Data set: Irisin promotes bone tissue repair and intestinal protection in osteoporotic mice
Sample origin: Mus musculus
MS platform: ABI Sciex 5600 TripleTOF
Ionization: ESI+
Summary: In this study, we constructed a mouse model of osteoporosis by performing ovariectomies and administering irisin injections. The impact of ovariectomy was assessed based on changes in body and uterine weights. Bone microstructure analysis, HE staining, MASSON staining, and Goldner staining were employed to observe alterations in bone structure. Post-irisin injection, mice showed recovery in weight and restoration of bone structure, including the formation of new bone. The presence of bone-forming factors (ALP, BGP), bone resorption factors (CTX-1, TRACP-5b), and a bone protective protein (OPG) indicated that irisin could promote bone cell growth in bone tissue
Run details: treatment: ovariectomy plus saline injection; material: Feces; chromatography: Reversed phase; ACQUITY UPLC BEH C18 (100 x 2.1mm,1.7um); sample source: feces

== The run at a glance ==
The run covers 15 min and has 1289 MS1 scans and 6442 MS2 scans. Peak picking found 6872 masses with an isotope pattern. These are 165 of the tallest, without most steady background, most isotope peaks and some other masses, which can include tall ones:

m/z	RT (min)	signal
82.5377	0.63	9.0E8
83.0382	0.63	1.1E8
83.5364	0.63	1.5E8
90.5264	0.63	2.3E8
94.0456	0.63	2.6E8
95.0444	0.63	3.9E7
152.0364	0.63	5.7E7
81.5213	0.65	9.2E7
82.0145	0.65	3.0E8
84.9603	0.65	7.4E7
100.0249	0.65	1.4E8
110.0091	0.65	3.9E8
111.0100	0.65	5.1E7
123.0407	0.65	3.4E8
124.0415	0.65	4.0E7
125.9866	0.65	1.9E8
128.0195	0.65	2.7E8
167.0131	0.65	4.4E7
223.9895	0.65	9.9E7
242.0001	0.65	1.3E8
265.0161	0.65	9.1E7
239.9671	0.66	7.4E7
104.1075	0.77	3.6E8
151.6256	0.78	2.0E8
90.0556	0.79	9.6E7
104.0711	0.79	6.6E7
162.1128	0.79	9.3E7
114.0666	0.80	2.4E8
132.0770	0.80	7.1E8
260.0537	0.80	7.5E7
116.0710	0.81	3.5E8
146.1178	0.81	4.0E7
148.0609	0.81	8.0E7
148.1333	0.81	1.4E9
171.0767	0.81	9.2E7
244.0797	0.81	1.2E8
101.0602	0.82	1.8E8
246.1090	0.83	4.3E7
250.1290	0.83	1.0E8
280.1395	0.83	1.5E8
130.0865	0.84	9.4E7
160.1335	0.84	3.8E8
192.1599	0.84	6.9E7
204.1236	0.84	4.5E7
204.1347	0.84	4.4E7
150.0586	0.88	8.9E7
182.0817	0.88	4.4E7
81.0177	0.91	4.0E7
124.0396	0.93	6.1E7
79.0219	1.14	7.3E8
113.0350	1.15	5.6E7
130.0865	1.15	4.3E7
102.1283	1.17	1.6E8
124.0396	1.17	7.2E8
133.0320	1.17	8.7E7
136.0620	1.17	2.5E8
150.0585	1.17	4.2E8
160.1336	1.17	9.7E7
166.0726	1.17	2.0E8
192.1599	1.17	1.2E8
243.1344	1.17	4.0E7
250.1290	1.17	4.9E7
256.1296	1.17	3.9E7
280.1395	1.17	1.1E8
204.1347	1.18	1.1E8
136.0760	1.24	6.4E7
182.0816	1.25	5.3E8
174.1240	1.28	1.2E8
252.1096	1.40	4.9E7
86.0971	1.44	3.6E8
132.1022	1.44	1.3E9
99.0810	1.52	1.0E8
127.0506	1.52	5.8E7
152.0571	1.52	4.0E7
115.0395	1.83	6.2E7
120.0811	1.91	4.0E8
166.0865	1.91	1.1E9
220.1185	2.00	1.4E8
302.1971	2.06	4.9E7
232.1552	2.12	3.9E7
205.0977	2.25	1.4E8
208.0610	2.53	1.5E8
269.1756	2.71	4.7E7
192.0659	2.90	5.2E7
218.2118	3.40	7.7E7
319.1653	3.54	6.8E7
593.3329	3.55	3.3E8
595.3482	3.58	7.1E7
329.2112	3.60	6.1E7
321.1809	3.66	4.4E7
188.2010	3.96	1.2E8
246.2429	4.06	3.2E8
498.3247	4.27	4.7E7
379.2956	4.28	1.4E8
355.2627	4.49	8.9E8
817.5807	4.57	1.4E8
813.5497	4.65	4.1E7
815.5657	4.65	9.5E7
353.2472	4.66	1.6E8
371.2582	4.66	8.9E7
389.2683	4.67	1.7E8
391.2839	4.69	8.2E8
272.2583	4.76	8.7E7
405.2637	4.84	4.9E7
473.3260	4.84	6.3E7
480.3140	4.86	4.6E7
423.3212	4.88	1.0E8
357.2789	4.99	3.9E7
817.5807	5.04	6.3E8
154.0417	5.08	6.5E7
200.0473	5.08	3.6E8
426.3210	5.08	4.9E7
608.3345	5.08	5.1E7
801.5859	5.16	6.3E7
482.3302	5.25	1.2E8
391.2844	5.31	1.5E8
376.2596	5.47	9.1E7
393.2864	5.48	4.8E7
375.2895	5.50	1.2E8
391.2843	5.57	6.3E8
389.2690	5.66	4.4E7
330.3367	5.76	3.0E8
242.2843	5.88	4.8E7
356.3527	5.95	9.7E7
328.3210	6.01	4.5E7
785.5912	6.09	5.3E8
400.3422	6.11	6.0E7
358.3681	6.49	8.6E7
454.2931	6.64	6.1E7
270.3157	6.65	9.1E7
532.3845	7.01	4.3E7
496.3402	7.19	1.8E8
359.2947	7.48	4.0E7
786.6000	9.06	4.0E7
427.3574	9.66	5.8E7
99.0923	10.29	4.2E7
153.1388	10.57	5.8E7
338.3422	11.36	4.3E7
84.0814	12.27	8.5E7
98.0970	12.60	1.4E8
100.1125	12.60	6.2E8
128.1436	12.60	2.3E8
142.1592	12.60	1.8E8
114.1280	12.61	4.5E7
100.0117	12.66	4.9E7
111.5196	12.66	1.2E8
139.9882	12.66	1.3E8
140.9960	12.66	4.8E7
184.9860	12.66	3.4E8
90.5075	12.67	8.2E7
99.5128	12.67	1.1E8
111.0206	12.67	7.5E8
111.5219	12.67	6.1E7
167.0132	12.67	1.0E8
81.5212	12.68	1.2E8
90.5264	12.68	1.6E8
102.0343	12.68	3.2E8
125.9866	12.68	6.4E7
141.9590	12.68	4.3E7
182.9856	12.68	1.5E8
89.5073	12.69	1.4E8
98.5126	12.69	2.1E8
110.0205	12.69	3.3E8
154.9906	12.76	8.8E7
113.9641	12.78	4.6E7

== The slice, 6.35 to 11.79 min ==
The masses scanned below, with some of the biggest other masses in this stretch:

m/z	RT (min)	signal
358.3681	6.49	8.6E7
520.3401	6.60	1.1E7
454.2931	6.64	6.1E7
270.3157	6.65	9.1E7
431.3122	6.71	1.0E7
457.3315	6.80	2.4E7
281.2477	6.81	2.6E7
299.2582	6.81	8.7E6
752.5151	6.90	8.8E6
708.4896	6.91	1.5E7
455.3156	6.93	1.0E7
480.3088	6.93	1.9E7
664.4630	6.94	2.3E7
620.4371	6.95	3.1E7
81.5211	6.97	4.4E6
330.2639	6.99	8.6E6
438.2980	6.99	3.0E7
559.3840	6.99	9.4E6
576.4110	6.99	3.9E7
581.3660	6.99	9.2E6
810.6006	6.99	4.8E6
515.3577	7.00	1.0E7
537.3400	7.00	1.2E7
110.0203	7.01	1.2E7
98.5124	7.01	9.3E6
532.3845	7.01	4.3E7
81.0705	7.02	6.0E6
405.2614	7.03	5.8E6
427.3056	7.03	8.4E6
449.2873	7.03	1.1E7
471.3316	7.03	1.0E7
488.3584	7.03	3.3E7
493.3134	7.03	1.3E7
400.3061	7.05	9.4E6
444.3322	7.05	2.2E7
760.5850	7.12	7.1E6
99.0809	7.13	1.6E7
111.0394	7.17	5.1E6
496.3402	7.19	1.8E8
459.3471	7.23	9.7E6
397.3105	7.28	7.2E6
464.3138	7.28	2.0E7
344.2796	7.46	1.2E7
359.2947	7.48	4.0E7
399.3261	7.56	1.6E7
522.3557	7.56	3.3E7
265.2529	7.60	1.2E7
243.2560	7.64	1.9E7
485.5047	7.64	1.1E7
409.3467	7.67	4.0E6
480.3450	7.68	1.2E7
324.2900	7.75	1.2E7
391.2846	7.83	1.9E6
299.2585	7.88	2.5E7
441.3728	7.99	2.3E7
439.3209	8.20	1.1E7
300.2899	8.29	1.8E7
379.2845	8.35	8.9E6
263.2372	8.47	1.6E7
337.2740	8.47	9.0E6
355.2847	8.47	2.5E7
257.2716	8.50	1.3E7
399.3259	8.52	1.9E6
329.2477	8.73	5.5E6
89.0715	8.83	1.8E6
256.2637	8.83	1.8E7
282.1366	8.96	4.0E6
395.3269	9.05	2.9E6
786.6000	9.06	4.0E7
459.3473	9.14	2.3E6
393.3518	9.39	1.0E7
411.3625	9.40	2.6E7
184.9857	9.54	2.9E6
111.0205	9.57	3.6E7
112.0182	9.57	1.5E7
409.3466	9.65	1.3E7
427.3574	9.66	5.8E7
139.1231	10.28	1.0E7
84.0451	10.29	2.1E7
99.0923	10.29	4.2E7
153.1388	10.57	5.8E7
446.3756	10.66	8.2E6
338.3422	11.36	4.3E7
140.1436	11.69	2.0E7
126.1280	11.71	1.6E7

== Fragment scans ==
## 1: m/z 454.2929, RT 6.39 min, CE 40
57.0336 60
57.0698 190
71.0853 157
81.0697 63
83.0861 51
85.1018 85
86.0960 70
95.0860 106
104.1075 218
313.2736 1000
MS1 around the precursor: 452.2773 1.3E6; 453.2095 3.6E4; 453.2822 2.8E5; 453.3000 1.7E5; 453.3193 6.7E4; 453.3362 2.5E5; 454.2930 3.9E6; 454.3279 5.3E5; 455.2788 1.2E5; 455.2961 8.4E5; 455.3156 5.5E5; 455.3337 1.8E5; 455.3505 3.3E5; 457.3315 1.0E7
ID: LPE 16:0, C21H44NO7P, [M+H]+; lysophosphatidylethanolamine by its class-specific fragments.
Peak formulas, by exact mass:
  m/z 57.0336 C3H5O+
  m/z 57.0698 C4H9+
  m/z 71.0853 C5H11+
  m/z 81.0697 C6H9+
  m/z 83.0861 C6H11+
  m/z 85.1018 C6H13+
  m/z 95.0860 C7H11+
  m/z 313.2736 C19H37O3+

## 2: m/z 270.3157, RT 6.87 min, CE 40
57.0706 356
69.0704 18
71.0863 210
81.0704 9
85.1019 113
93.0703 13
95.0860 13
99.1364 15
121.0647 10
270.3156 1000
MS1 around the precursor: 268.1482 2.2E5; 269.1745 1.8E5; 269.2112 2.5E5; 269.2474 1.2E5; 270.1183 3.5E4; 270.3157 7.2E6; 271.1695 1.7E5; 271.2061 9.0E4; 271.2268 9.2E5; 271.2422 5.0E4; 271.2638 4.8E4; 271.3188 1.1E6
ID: Composition C18H40N+; not identified further. Likely class: Organonitrogen compounds.
Peak formulas, by exact mass:
  m/z 57.0706 C4H9+
  m/z 69.0704 C5H9+
  m/z 71.0863 C5H11+
  m/z 85.1019 C6H13+
  m/z 270.3156 C18H40N+ (precursor)

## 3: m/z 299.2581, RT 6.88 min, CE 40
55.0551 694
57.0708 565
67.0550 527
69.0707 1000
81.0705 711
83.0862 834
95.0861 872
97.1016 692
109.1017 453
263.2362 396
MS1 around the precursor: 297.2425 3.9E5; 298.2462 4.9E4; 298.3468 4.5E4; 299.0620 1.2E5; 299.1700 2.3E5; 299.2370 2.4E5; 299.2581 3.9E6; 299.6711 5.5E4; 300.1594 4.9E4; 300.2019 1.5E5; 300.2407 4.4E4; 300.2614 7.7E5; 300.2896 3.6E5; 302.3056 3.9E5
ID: Composition C18H35O3+; not identified further.
Peak formulas, by exact mass:
  m/z 55.0551 C4H7+
  m/z 57.0708 C4H9+
  m/z 67.0550 C5H7+
  m/z 69.0707 C5H9+
  m/z 81.0705 C6H9+
  m/z 83.0862 C6H11+
  m/z 95.0861 C7H11+
  m/z 97.1016 C7H13+
  m/z 109.1017 C8H13+

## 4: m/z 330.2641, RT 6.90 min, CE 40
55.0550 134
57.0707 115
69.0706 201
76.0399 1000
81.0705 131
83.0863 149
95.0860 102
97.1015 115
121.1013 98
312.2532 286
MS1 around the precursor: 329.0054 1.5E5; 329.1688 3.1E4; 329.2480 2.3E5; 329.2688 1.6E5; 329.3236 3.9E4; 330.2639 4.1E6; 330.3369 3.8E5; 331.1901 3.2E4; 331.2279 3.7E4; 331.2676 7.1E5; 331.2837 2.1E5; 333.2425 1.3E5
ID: [M+H]+, C18H35NO4, CCCCCCCCCCCCCC(O)CC(=O)NCC(=O)O, 3-hydroxyhexadecanoyl glycine [level 2] Chain, branch and double-bond positions are not determined. Compound class: Organic acids and derivatives / Carboxylic acids and derivatives.
Peak formulas, by exact mass:
  m/z 55.0550 C4H7+
  m/z 57.0707 C4H9+
  m/z 69.0706 C5H9+
  m/z 76.0399 C2H6NO2+
  m/z 81.0705 C6H9+
  m/z 83.0863 C6H11+
  m/z 95.0860 C7H11+
  m/z 97.1015 C7H13+
  m/z 121.1013 C9H13+
  m/z 312.2532 C18H34NO3+ (loss of H2O)

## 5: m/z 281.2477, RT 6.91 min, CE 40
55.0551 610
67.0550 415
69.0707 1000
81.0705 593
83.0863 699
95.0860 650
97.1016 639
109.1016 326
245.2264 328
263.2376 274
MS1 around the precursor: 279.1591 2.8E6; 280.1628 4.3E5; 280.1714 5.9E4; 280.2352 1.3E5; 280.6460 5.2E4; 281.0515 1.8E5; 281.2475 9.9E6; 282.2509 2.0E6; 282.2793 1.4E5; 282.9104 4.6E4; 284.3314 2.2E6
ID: Composition C18H33O2+; not identified further. Likely class: Fatty Acyls.
Peak formulas, by exact mass:
  m/z 55.0551 C4H7+
  m/z 67.0550 C5H7+
  m/z 69.0707 C5H9+
  m/z 81.0705 C6H9+
  m/z 83.0863 C6H11+
  m/z 95.0860 C7H11+
  m/z 97.1016 C7H13+
  m/z 109.1016 C8H13+
  m/z 245.2264 C18H29+ (loss of 2 H2O)
  m/z 263.2376 C18H31O+ (loss of H2O)

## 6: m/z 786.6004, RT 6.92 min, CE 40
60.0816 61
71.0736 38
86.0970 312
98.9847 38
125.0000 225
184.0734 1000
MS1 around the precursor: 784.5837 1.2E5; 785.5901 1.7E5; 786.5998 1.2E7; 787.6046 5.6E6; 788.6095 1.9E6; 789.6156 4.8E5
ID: Fragments are those of a phosphatidylcholine. Mass fits PC 36:2, C44H84NO8P, as [M+H]+.
Peak formulas, by exact mass:
  m/z 60.0816 C3H10N+
  m/z 86.0970 C5H12N+
  m/z 125.0000 C2H6O4P+
  m/z 184.0734 C5H15NO4P+

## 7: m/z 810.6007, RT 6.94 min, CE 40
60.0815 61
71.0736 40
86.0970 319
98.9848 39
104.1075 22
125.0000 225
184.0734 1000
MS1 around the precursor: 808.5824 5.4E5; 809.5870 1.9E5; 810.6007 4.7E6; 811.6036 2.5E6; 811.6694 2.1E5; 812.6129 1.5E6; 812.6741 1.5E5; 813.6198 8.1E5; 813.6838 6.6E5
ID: Level 3: PC 38:4 | C46H84NO8P | [M+H]+.
Peak formulas, by exact mass:
  m/z 60.0815 C3H10N+
  m/z 86.0970 C5H12N+
  m/z 125.0000 C2H6O4P+
  m/z 184.0734 C5H15NO4P+

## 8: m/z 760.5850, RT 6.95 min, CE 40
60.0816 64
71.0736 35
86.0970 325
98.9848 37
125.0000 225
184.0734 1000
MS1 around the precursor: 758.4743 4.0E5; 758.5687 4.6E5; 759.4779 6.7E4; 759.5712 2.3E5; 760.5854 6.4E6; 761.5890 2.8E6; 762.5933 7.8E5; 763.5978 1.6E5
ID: [M+H]+ of PC 34:1, C42H82NO8P (rule-based lipid annotation). Sum composition; the individual chains are not resolved.
Peak formulas, by exact mass:
  m/z 60.0816 C3H10N+
  m/z 86.0970 C5H12N+
  m/z 125.0000 C2H6O4P+
  m/z 184.0734 C5H15NO4P+

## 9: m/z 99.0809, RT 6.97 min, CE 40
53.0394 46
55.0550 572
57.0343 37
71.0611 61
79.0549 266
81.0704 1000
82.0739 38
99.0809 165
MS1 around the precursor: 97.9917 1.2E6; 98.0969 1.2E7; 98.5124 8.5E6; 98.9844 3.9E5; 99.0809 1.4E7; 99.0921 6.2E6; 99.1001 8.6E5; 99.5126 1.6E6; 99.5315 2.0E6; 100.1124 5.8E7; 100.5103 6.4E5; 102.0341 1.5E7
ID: Composition C6H11O+; not identified further. Possibly formed in the source.
Peak formulas, by exact mass:
  m/z 53.0394 C4H5+ (loss of C2H6O)
  m/z 55.0550 C4H7+ (loss of C2H4O)
  m/z 81.0704 C6H9+ (loss of H2O)
  m/z 99.0809 C6H11O+ (precursor)

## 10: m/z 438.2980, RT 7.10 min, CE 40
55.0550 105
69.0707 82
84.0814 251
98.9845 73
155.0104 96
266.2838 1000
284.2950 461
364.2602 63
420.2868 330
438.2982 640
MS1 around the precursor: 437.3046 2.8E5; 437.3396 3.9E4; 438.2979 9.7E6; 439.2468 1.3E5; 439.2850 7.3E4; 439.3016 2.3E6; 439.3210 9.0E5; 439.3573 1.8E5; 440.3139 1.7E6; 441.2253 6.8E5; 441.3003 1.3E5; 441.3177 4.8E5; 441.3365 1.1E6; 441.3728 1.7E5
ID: Composition C21H45NO6P+; not identified further.

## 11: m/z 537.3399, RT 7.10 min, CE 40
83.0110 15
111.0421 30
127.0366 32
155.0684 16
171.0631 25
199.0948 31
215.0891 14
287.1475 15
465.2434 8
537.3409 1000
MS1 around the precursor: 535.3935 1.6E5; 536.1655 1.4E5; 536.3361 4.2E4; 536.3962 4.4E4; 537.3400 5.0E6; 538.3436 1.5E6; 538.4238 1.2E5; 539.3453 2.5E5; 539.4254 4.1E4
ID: [M+Na]+ of C28H50O8; best candidate, uncertain: CC(C)(C)CC(C)(C)c1ccc(OCCOCCOCCOCCOCCOCCOCCO)cc1. Likely class: Benzene and substituted derivatives.
Peak formulas, by exact mass:
  m/z 83.0110 C2H4NaO2+
  m/z 111.0421 C4H8NaO2+
  m/z 127.0366 C4H8NaO3+
  m/z 155.0684 C6H12NaO3+
  m/z 171.0631 C6H12NaO4+
  m/z 199.0948 C8H16NaO4+
  m/z 215.0891 C8H16NaO5+
  m/z 287.1475 C12H24NaO6+
  m/z 537.3409 C28H50NaO8+ (precursor)
Chance of each structure for C28H50O8 [M+Na]+:
  CC(C)(C)CC(C)(C)c1ccc(OCCOCCOCCOCCOCCOCCOCCO)cc1: 0.63
  not listed: 0.37

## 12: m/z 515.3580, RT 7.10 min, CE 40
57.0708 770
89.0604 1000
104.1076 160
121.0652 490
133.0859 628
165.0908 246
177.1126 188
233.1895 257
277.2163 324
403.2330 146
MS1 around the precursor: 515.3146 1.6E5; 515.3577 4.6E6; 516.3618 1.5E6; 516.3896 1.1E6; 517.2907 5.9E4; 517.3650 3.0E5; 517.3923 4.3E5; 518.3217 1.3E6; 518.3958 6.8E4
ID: Appears at about the same time as scan 11, and the two masses fit one molecule, C28H50O8, as [M+Na]+ there and [M+H]+ here. [M+H]+ of C28H50O8, probably CC(C)(C)CC(C)(C)c1ccc(OCCOCCOCCOCCOCCOCCOCCO)cc1. Likely class: Benzene and substituted derivatives.
Peak formulas, by exact mass:
  m/z 57.0708 C4H9+ from *C(C)(C)C
  m/z 121.0652 C8H9O+
  m/z 165.0908 C10H13O2+
  m/z 277.2163 C18H29O2+ from *CCOCCOc1ccc(C(C)(C)CC(C)(C)C)cc1
  m/z 403.2330 C20H35O8+ from *c1ccc(OCCOCCOCCOCCOCCOCCOCCO)cc1
Chance of each structure for C28H50O8 [M+H]+:
  CC(C)(C)CC(C)(C)c1ccc(OCCOCCOCCOCCOCCOCCOCCO)cc1: 0.71
  not listed: 0.29

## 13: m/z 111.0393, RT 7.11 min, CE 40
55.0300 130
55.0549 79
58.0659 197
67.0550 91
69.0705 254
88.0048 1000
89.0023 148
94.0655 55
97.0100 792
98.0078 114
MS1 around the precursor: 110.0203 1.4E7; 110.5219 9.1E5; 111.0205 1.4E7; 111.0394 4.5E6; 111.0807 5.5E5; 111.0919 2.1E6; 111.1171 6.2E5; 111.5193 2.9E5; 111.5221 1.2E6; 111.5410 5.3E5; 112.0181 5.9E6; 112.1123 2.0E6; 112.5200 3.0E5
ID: Formula: undetermined. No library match. The spectrum may be mixed.

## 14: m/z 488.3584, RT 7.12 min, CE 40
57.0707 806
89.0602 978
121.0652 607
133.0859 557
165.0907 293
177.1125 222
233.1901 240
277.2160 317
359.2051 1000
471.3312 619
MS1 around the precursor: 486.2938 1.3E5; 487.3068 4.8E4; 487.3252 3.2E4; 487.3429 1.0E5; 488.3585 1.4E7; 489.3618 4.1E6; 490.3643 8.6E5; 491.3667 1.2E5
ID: Composition C26H50NO7+; not identified further. Likely class: Benzene and substituted derivatives.
Peak formulas, by exact mass:
  m/z 57.0707 C4H9+
  m/z 121.0652 C8H9O+
  m/z 165.0907 C10H13O2+
  m/z 233.1901 C16H25O+
  m/z 471.3312 C26H47O7+ (loss of NH3)

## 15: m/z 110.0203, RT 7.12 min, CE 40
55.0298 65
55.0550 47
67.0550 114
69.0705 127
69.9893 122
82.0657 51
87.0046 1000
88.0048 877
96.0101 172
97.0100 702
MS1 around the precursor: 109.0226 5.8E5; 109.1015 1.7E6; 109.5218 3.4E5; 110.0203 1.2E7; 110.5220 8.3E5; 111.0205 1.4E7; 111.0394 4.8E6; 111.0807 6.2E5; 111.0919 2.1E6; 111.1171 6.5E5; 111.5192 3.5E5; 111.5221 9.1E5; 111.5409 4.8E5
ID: Formula: undetermined. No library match.

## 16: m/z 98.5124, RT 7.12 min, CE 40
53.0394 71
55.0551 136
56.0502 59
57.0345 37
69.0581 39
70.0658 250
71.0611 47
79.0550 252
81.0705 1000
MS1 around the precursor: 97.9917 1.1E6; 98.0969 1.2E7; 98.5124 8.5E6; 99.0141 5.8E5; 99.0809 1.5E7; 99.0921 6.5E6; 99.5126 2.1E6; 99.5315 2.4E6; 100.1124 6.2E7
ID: Formula: undetermined. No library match. The spectrum may be mixed.

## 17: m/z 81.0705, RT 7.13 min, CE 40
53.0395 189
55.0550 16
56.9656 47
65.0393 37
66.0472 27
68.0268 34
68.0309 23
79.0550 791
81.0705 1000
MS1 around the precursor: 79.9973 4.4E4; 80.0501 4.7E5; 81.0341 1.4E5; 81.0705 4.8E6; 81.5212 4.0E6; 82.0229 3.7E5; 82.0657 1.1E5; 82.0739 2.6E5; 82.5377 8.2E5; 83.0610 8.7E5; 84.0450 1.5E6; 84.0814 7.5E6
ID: Composition C6H9+; not identified further.

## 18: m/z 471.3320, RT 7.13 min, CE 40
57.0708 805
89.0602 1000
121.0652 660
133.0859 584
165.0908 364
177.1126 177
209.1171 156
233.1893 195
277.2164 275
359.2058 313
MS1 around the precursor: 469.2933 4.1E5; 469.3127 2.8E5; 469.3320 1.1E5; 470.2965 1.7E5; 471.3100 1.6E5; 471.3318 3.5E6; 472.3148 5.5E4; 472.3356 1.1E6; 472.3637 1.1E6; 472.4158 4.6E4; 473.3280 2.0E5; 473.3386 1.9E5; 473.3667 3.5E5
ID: Appears at about the same time as scan 14, and together they fit one molecule, C26H46O7, as [M+NH4]+ there and [M+H]+ here. [M+H]+ of C26H46O7, probably CC(C)(C)CC(C)(C)c1ccc(OCCOCCOCCOCCOCCOCCO)cc1. Likely class: Benzene and substituted derivatives.
Peak formulas, by exact mass:
  m/z 57.0708 C4H9+ from *C(C)(C)C
  m/z 121.0652 C8H9O+
  m/z 165.0908 C10H13O2+
  m/z 209.1171 C12H17O3+
  m/z 277.2164 C18H29O2+ from *CCOCCOc1ccc(C(C)(C)CC(C)(C)C)cc1
Chance of each structure for C26H46O7 [M+H]+:
  CC(C)(C)CC(C)(C)c1ccc(OCCOCCOCCOCCOCCOCCO)cc1: 0.75
  not listed: 0.25

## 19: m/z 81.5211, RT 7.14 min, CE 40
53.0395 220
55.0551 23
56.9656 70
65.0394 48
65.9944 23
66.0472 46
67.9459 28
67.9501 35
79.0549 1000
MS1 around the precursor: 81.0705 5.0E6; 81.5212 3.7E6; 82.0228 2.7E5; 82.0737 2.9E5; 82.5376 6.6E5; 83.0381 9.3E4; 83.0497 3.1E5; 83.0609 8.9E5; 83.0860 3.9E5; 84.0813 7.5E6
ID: Formula: undetermined. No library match. The spectrum may be mixed.

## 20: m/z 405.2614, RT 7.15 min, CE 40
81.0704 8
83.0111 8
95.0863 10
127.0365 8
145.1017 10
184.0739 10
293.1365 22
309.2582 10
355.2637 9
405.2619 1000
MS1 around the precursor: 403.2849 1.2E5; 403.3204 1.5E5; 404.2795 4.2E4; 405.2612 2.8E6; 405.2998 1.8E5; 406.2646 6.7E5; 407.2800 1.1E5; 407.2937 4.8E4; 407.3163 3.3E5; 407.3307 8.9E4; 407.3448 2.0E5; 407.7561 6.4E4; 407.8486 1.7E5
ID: Fragments with one fitting formula: 145.1017 C11H13+, 95.0863 C7H11+, 81.0704 C6H9+. Formula: undetermined. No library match.

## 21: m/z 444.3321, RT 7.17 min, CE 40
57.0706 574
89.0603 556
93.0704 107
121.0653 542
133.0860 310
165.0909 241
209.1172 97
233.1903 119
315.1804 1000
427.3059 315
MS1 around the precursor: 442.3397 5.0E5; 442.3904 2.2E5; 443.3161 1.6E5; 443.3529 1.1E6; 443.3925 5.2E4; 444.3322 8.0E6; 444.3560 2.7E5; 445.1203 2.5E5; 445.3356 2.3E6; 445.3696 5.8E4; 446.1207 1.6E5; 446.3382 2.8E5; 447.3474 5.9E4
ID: [M+NH4]+ of C24H42O6, probably CC(C)(C)CC(C)(C)c1ccc(OCCOCCOCCOCCOCCO)cc1. Likely class: Benzene and substituted derivatives.
Peak formulas, by exact mass:
  m/z 57.0706 C4H9+ from *C(C)(C)C
  m/z 93.0704 C7H9+
  m/z 121.0653 C8H9O+
  m/z 165.0909 C10H13O2+
  m/z 209.1172 C12H17O3+
  m/z 233.1903 C16H25O+ from *CCOc1ccc(C(C)(C)CC(C)(C)C)cc1
  m/z 315.1804 C16H27O6+ from *c1ccc(OCCOCCOCCOCCOCCO)cc1
  m/z 427.3059 C24H43O6+ (loss of NH3)
Chance of each structure for C24H42O6 [M+NH4]+:
  CC(C)(C)CC(C)(C)c1ccc(OCCOCCOCCOCCOCCO)cc1: 0.76
  not listed: 0.24

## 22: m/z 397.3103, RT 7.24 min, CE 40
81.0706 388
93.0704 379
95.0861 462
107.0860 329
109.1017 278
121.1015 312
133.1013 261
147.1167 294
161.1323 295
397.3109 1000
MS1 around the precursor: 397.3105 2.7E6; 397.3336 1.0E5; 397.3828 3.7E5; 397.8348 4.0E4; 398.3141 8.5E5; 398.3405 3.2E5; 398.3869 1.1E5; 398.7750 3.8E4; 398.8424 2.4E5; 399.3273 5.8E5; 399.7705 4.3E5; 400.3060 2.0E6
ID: Fragments with one fitting formula: 147.1167 C11H15+, 133.1013 C10H13+, 121.1015 C9H13+, 109.1017 C8H13+, 107.0860 C8H11+, 95.0861 C7H11+, 93.0704 C7H9+, 81.0706 C6H9+. Formula: undetermined. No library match.

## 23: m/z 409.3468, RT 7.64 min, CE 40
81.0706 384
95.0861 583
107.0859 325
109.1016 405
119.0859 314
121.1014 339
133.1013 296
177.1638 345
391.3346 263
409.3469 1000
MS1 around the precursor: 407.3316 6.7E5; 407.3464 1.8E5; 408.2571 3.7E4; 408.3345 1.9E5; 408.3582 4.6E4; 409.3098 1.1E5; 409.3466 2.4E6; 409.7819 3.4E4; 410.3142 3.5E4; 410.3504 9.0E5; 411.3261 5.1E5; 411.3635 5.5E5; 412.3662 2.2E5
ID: Fragments with one fitting formula: 133.1013 C10H13+, 121.1014 C9H13+, 119.0859 C9H11+, 109.1016 C8H13+, 107.0859 C8H11+, 95.0861 C7H11+, 81.0706 C6H9+. Formula: undetermined. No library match.

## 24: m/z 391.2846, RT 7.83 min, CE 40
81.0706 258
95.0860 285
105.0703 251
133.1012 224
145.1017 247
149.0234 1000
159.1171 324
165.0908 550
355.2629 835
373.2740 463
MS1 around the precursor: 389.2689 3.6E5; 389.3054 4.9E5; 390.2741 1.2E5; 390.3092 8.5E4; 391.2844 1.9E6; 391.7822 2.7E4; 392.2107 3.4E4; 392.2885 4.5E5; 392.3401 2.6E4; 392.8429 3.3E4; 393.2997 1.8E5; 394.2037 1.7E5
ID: Likely 12-Ketolithocholic acid, CC(CCC(=O)O)C1CCC2C3CCC4CC(O)CCC4(C)C3CC(=O)C12C or a close isomer (C24H38O4, [M+H]+). Likely class: Steroids and steroid derivatives.
Peak formulas, by exact mass:
  m/z 81.0706 C6H9+
  m/z 95.0860 C7H11+
  m/z 105.0703 C8H9+
  m/z 133.1012 C10H13+
  m/z 145.1017 C11H13+
  m/z 149.0234 C8H5O3+
  m/z 159.1171 C12H15+
  m/z 165.0908 C10H13O2+
  m/z 355.2629 C24H35O2+ (loss of 2 H2O)
  m/z 373.2740 C24H37O3+ (loss of H2O)
Chance of each structure for C24H38O4 [M+H]+:
  12-Ketolithocholic acid, CC(CCC(=O)O)C1CCC2C3CCC4CC(O)CCC4(C)C3CC(=O)C12C: 0.14
  3beta-Hydroxy-11-oxo-5beta-cholan-24-oic Acid, CC(CCC(=O)O)C1CCC2C3CCC4CC(O)CCC4(C)C3C(=O)CC12C: 0.12
  3alpha,7beta-Dihydroxy-5beta-chol-22-en-24-oic Acid, CC(C=CC(=O)O)C1CCC2C3C(O)CC4CC(O)CCC4(C)C3CCC12C: 0.06
  7beta-Hydroxy-12-oxo-5beta-cholan-24-oic Acid, CC(CCC(=O)O)C1CCC2C3C(O)CC4CCCCC4(C)C3CC(=O)C12C: 0.05
  not listed: 0.63

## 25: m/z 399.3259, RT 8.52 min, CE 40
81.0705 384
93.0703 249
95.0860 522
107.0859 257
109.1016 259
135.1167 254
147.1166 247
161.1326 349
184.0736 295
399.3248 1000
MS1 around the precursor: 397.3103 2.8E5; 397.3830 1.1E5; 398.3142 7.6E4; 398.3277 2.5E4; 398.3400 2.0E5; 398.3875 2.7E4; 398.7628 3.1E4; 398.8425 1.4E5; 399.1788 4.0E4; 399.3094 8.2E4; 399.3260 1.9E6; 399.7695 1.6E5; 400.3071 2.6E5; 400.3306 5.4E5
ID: Fragments with one fitting formula: 161.1326 C12H17+, 135.1167 C10H15+, 109.1016 C8H13+, 107.0859 C8H11+, 95.0860 C7H11+, 93.0703 C7H9+, 81.0705 C6H9+. Formula: undetermined. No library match.

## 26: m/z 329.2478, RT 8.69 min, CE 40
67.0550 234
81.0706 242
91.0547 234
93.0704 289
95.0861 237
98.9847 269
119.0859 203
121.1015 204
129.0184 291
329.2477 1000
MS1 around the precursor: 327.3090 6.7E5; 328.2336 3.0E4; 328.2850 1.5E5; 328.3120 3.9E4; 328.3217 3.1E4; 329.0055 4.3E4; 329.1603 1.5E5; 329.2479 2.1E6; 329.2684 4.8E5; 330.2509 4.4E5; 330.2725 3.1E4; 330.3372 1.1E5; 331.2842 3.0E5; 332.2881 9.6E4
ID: Composition C22H33O2+; not identified further. Likely class: Fatty Acyls.
Peak formulas, by exact mass:
  m/z 67.0550 C5H7+
  m/z 81.0706 C6H9+
  m/z 91.0547 C7H7+
  m/z 93.0704 C7H9+
  m/z 95.0861 C7H11+
  m/z 119.0859 C9H11+
  m/z 121.1015 C9H13+
  m/z 329.2477 C22H33O2+ (precursor)

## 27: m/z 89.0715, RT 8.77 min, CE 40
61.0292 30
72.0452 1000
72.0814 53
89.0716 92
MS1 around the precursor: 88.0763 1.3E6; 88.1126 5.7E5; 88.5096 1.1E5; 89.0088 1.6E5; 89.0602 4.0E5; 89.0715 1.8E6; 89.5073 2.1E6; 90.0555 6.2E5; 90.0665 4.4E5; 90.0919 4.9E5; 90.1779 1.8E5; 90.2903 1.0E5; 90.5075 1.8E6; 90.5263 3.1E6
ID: C3H9N2O+; most likely C3H8N2O as [M+H]+. No structure assigned. The spectrum may be mixed.
Peak formulas, by exact mass:
  m/z 72.0452 C3H6NO+ (loss of NH3)
  m/z 89.0716 C3H9N2O+ (precursor)
Chance of each structure for C3H8N2O [M+H]+:
  1,1-Dimethylurea, CN(C)C(N)=O: 0.07
  alaninamide, CC(N)C(N)=O: 0.04
  beta-alaninamide, NCCC(N)=O: 0.03
  not listed: 0.86

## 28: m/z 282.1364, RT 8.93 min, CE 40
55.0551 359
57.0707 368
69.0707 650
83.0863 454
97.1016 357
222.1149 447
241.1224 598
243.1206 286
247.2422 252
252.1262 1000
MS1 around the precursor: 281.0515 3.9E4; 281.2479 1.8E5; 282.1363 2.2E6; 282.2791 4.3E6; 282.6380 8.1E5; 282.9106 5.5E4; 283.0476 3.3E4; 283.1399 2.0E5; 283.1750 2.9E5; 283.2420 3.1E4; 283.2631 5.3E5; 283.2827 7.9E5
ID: Mass differences fit CH2O to 252.1262, C2H4O2 to 222.1149. Fragments with one fitting formula: 97.1016 C7H13+, 83.0863 C6H11+, 69.0707 C5H9+, 57.0707 C4H9+, 55.0551 C4H7+. Ranked ion formulas (unconfirmed): C13H21N3O2P+, score 0.12. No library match. The spectrum may be mixed.

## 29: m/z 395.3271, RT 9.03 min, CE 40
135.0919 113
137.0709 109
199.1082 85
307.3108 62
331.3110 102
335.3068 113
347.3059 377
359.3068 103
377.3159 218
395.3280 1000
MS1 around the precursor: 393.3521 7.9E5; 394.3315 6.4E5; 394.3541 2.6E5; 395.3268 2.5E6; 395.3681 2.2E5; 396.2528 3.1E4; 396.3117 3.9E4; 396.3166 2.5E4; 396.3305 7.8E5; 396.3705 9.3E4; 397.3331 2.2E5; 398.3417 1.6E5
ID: Tentative composition C23H43N2O3+.
Peak formulas, by exact mass:
  m/z 135.0919 C8H11N2+
  m/z 137.0709 C7H9N2O+
  m/z 199.1082 C9H15N2O3+
  m/z 307.3108 C20H39N2+ (loss of C3H4O3)
  m/z 331.3110 C22H39N2+ (loss of CH2O2 + H2O)
  m/z 335.3068 C21H39N2O+ (loss of C2H4O2)
  m/z 347.3059 C22H39N2O+ (loss of CH4O2)
  m/z 359.3068 C23H39N2O+ (loss of 2 H2O)
  m/z 395.3280 C23H43N2O3+ (precursor)

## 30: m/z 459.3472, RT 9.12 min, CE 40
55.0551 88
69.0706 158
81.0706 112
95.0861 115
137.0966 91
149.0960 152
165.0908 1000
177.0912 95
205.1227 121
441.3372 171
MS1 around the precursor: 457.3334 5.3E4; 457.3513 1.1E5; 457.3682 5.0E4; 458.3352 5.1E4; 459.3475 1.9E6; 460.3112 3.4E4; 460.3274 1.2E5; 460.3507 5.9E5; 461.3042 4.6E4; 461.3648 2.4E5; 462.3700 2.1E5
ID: C29H47O4+; most likely C29H46O4 as [M+H]+. No structure assigned. Likely class: Prenol lipids.
Peak formulas, by exact mass:
  m/z 55.0551 C4H7+
  m/z 69.0706 C5H9+
  m/z 81.0706 C6H9+
  m/z 95.0861 C7H11+
  m/z 137.0966 C9H13O+
  m/z 149.0960 C10H13O+
  m/z 165.0908 C10H13O2+
  m/z 177.0912 C11H13O2+
  m/z 205.1227 C13H17O2+
  m/z 441.3372 C29H45O3+ (loss of H2O)
Chance of each structure for C29H46O4 [M+H]+:
  CC(=CCCC(C)CCCC(C)CCCC1(C)CCc2c(C)c(O)c(C)c(C)c2O1)C(=O)O (in silico): 0.14
  Cc1c(C)c2c(c(C=O)c1O)CCC(C)(C(=O)CCC(C)CCCC(C)CCCC(C)C)O2: 0.10
  not listed: 0.76

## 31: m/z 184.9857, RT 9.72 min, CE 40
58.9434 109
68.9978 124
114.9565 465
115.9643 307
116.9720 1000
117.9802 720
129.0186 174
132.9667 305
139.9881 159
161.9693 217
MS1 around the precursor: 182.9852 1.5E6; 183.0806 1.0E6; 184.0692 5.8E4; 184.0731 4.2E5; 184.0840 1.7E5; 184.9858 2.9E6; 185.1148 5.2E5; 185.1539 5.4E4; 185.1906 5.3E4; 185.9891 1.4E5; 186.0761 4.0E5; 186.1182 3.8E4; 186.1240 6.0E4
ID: Likely inorganic or metal-containing ion.

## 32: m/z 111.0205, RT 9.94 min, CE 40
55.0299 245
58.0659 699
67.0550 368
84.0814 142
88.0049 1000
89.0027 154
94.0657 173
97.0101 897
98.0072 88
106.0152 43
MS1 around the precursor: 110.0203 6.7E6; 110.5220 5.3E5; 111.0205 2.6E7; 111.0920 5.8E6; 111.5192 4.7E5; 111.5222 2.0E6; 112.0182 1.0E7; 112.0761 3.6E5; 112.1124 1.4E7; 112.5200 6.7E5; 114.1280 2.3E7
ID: Fragments with one fitting formula: 55.0299 C2H3N2+. Formula: undetermined. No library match.

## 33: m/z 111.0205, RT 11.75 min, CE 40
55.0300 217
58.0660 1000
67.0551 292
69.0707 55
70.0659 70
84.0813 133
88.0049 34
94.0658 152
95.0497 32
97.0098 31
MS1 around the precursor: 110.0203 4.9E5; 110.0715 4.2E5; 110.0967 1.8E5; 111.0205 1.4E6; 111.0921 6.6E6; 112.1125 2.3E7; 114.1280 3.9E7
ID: Fragments with one fitting formula: 55.0300 C2H3N2+. Formula: undetermined. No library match. The spectrum may be mixed.

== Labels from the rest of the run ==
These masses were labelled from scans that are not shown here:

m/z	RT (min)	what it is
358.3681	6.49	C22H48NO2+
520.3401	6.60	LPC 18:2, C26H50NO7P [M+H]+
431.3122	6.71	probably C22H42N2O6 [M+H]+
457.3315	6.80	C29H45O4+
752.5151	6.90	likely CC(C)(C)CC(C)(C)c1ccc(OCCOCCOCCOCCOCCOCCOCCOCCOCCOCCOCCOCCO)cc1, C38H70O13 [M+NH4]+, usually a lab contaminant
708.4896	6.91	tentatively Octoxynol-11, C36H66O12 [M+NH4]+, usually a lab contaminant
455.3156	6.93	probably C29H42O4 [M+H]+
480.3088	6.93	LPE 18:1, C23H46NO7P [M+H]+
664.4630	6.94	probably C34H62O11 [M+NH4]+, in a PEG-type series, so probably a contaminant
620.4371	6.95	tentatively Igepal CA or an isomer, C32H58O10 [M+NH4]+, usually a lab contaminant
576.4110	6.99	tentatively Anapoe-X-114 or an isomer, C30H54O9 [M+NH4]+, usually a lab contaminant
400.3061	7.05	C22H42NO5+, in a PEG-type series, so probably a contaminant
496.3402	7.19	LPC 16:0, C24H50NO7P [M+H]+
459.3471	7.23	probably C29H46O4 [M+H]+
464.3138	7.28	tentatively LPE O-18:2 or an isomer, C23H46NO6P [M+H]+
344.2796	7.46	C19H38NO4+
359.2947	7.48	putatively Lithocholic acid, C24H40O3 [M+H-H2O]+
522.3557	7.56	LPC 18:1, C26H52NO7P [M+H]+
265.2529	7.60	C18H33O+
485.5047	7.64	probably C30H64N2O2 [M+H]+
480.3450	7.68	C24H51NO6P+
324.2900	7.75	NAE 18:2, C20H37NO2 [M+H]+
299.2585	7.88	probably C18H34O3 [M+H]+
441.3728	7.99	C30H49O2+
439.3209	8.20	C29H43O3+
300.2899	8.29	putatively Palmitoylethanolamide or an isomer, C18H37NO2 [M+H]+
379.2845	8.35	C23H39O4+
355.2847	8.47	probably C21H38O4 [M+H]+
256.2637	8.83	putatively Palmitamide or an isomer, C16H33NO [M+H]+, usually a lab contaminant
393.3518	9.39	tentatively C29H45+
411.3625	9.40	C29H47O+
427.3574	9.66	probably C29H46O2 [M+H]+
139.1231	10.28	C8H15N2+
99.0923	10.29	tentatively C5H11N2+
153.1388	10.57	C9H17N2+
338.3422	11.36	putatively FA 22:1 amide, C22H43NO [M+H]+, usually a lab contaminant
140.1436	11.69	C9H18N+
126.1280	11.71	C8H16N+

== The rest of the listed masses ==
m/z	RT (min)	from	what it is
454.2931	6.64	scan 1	LPE 16:0, C21H44NO7P [M+H]+
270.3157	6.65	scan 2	C18H40N+
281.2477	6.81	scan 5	C18H33O2+
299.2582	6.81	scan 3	C18H35O3+
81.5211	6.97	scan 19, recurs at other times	unassigned (perhaps background, or a peak's tail)
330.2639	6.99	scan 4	putatively 3-hydroxyhexadecanoyl glycine or an isomer, C18H35NO4 [M+H]+
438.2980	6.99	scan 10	probably C21H45NO6P+
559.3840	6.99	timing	probably [M+H]+ of the molecule that gives 576.4110 (tentatively Anapoe-X-114 or an isomer), usually a lab contaminant
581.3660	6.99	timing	probably [M+Na]+ of the molecule that gives 576.4110 (tentatively Anapoe-X-114 or an isomer), usually a lab contaminant
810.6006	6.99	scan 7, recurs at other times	PC 38:4, C46H84NO8P [M+H]+ (perhaps background, or a peak's tail)
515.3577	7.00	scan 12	likely CC(C)(C)CC(C)(C)c1ccc(OCCOCCOCCOCCOCCOCCOCCO)cc1, C28H50O8 [M+H]+, usually a lab contaminant
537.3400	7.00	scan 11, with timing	probably [M+Na]+ of the molecule that gives 515.3577 (C28H50O8), usually a lab contaminant
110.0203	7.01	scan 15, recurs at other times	unassigned (perhaps background, or a peak's tail)
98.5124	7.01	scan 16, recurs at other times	unassigned (perhaps background, or a peak's tail)
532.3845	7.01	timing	probably [M+NH4]+ of the molecule that gives 515.3577 (C28H50O8), usually a lab contaminant
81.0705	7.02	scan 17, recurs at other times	probably C6H9+ (perhaps background, or a peak's tail)
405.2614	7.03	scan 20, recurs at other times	unassigned (perhaps background, or a peak's tail)
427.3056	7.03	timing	probably [M+H]+ of the molecule that gives 444.3322 (likely CC(C)(C)CC(C)(C)c1ccc(OCCOCCOCCOCCOCCO)cc1), usually a lab contaminant
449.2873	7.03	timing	probably [M+Na]+ of the molecule that gives 444.3322 (likely CC(C)(C)CC(C)(C)c1ccc(OCCOCCOCCOCCOCCO)cc1), usually a lab contaminant
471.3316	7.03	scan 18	likely CC(C)(C)CC(C)(C)c1ccc(OCCOCCOCCOCCOCCOCCO)cc1, C26H46O7 [M+H]+, usually a lab contaminant
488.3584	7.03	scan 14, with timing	probably [M+NH4]+ of the molecule that gives 471.3316 (C26H46O7), usually a lab contaminant
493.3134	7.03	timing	probably [M+Na]+ of the molecule that gives 471.3316 (C26H46O7), usually a lab contaminant
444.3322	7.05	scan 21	likely CC(C)(C)CC(C)(C)c1ccc(OCCOCCOCCOCCOCCO)cc1, C24H42O6 [M+NH4]+, usually a lab contaminant
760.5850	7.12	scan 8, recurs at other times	PC 34:1, C42H82NO8P [M+H]+ (perhaps background, or a peak's tail)
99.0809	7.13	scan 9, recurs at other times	C6H11O+ (perhaps background, or a peak's tail)
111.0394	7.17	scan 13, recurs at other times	unassigned (perhaps background, or a peak's tail)
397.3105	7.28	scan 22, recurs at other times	unassigned (perhaps background, or a peak's tail)
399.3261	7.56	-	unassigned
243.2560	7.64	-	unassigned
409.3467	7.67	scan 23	unassigned
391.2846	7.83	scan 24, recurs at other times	likely 12-Ketolithocholic acid or an isomer, C24H38O4 [M+H]+ (perhaps background, or a peak's tail)
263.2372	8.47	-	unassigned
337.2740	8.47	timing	probably [M+H-H2O]+ of the molecule that gives 355.2847 (C21H38O4)
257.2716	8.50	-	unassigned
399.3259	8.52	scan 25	unassigned
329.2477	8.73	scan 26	C22H33O2+
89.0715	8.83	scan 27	probably C3H8N2O [M+H]+ (the spectrum may be mixed)
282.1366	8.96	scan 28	unassigned
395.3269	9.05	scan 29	tentatively C23H43N2O3+
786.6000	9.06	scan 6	PC 36:2, C44H84NO8P [M+H]+
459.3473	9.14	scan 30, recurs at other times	probably C29H46O4 [M+H]+ (perhaps background, or a peak's tail)
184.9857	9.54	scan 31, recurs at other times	probably an inorganic or metal-containing ion (perhaps background, or a peak's tail)
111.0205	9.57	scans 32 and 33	unassigned
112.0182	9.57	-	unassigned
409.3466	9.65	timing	probably [M+H-H2O]+ of the molecule that gives 427.3574 (C29H46O2)
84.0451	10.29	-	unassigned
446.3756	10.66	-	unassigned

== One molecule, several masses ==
- At 6.99 min, 3 masses probably come from one molecule, tentatively Anapoe-X-114 or an isomer (C30H54O9), usually a lab contaminant: 576.4110 [M+NH4]+, 559.3840 [M+H]+ and 581.3660 [M+Na]+.
- At 7.00 min, 3 masses probably come from one molecule, likely CC(C)(C)CC(C)(C)c1ccc(OCCOCCOCCOCCOCCOCCOCCO)cc1 (C28H50O8), usually a lab contaminant: 515.3577 [M+H]+, 537.3400 [M+Na]+ and 532.3845 [M+NH4]+.
- At 7.03 min, 3 masses probably come from one molecule, likely CC(C)(C)CC(C)(C)c1ccc(OCCOCCOCCOCCOCCOCCO)cc1 (C26H46O7), usually a lab contaminant: 471.3316 [M+H]+, 493.3134 [M+Na]+ and 488.3584 [M+NH4]+.
- At 7.05 min, 3 masses probably come from one molecule, likely CC(C)(C)CC(C)(C)c1ccc(OCCOCCOCCOCCOCCO)cc1 (C24H42O6), usually a lab contaminant: 444.3322 [M+NH4]+, 427.3056 [M+H]+ and 449.2873 [M+Na]+.
- At 8.47 min, 2 masses probably come from one molecule, C21H38O4: 355.2847 [M+H]+ and 337.2740 [M+H-H2O]+.
- At 9.66 min, 2 masses probably come from one molecule, C29H46O2: 427.3574 [M+H]+ and 409.3466 [M+H-H2O]+.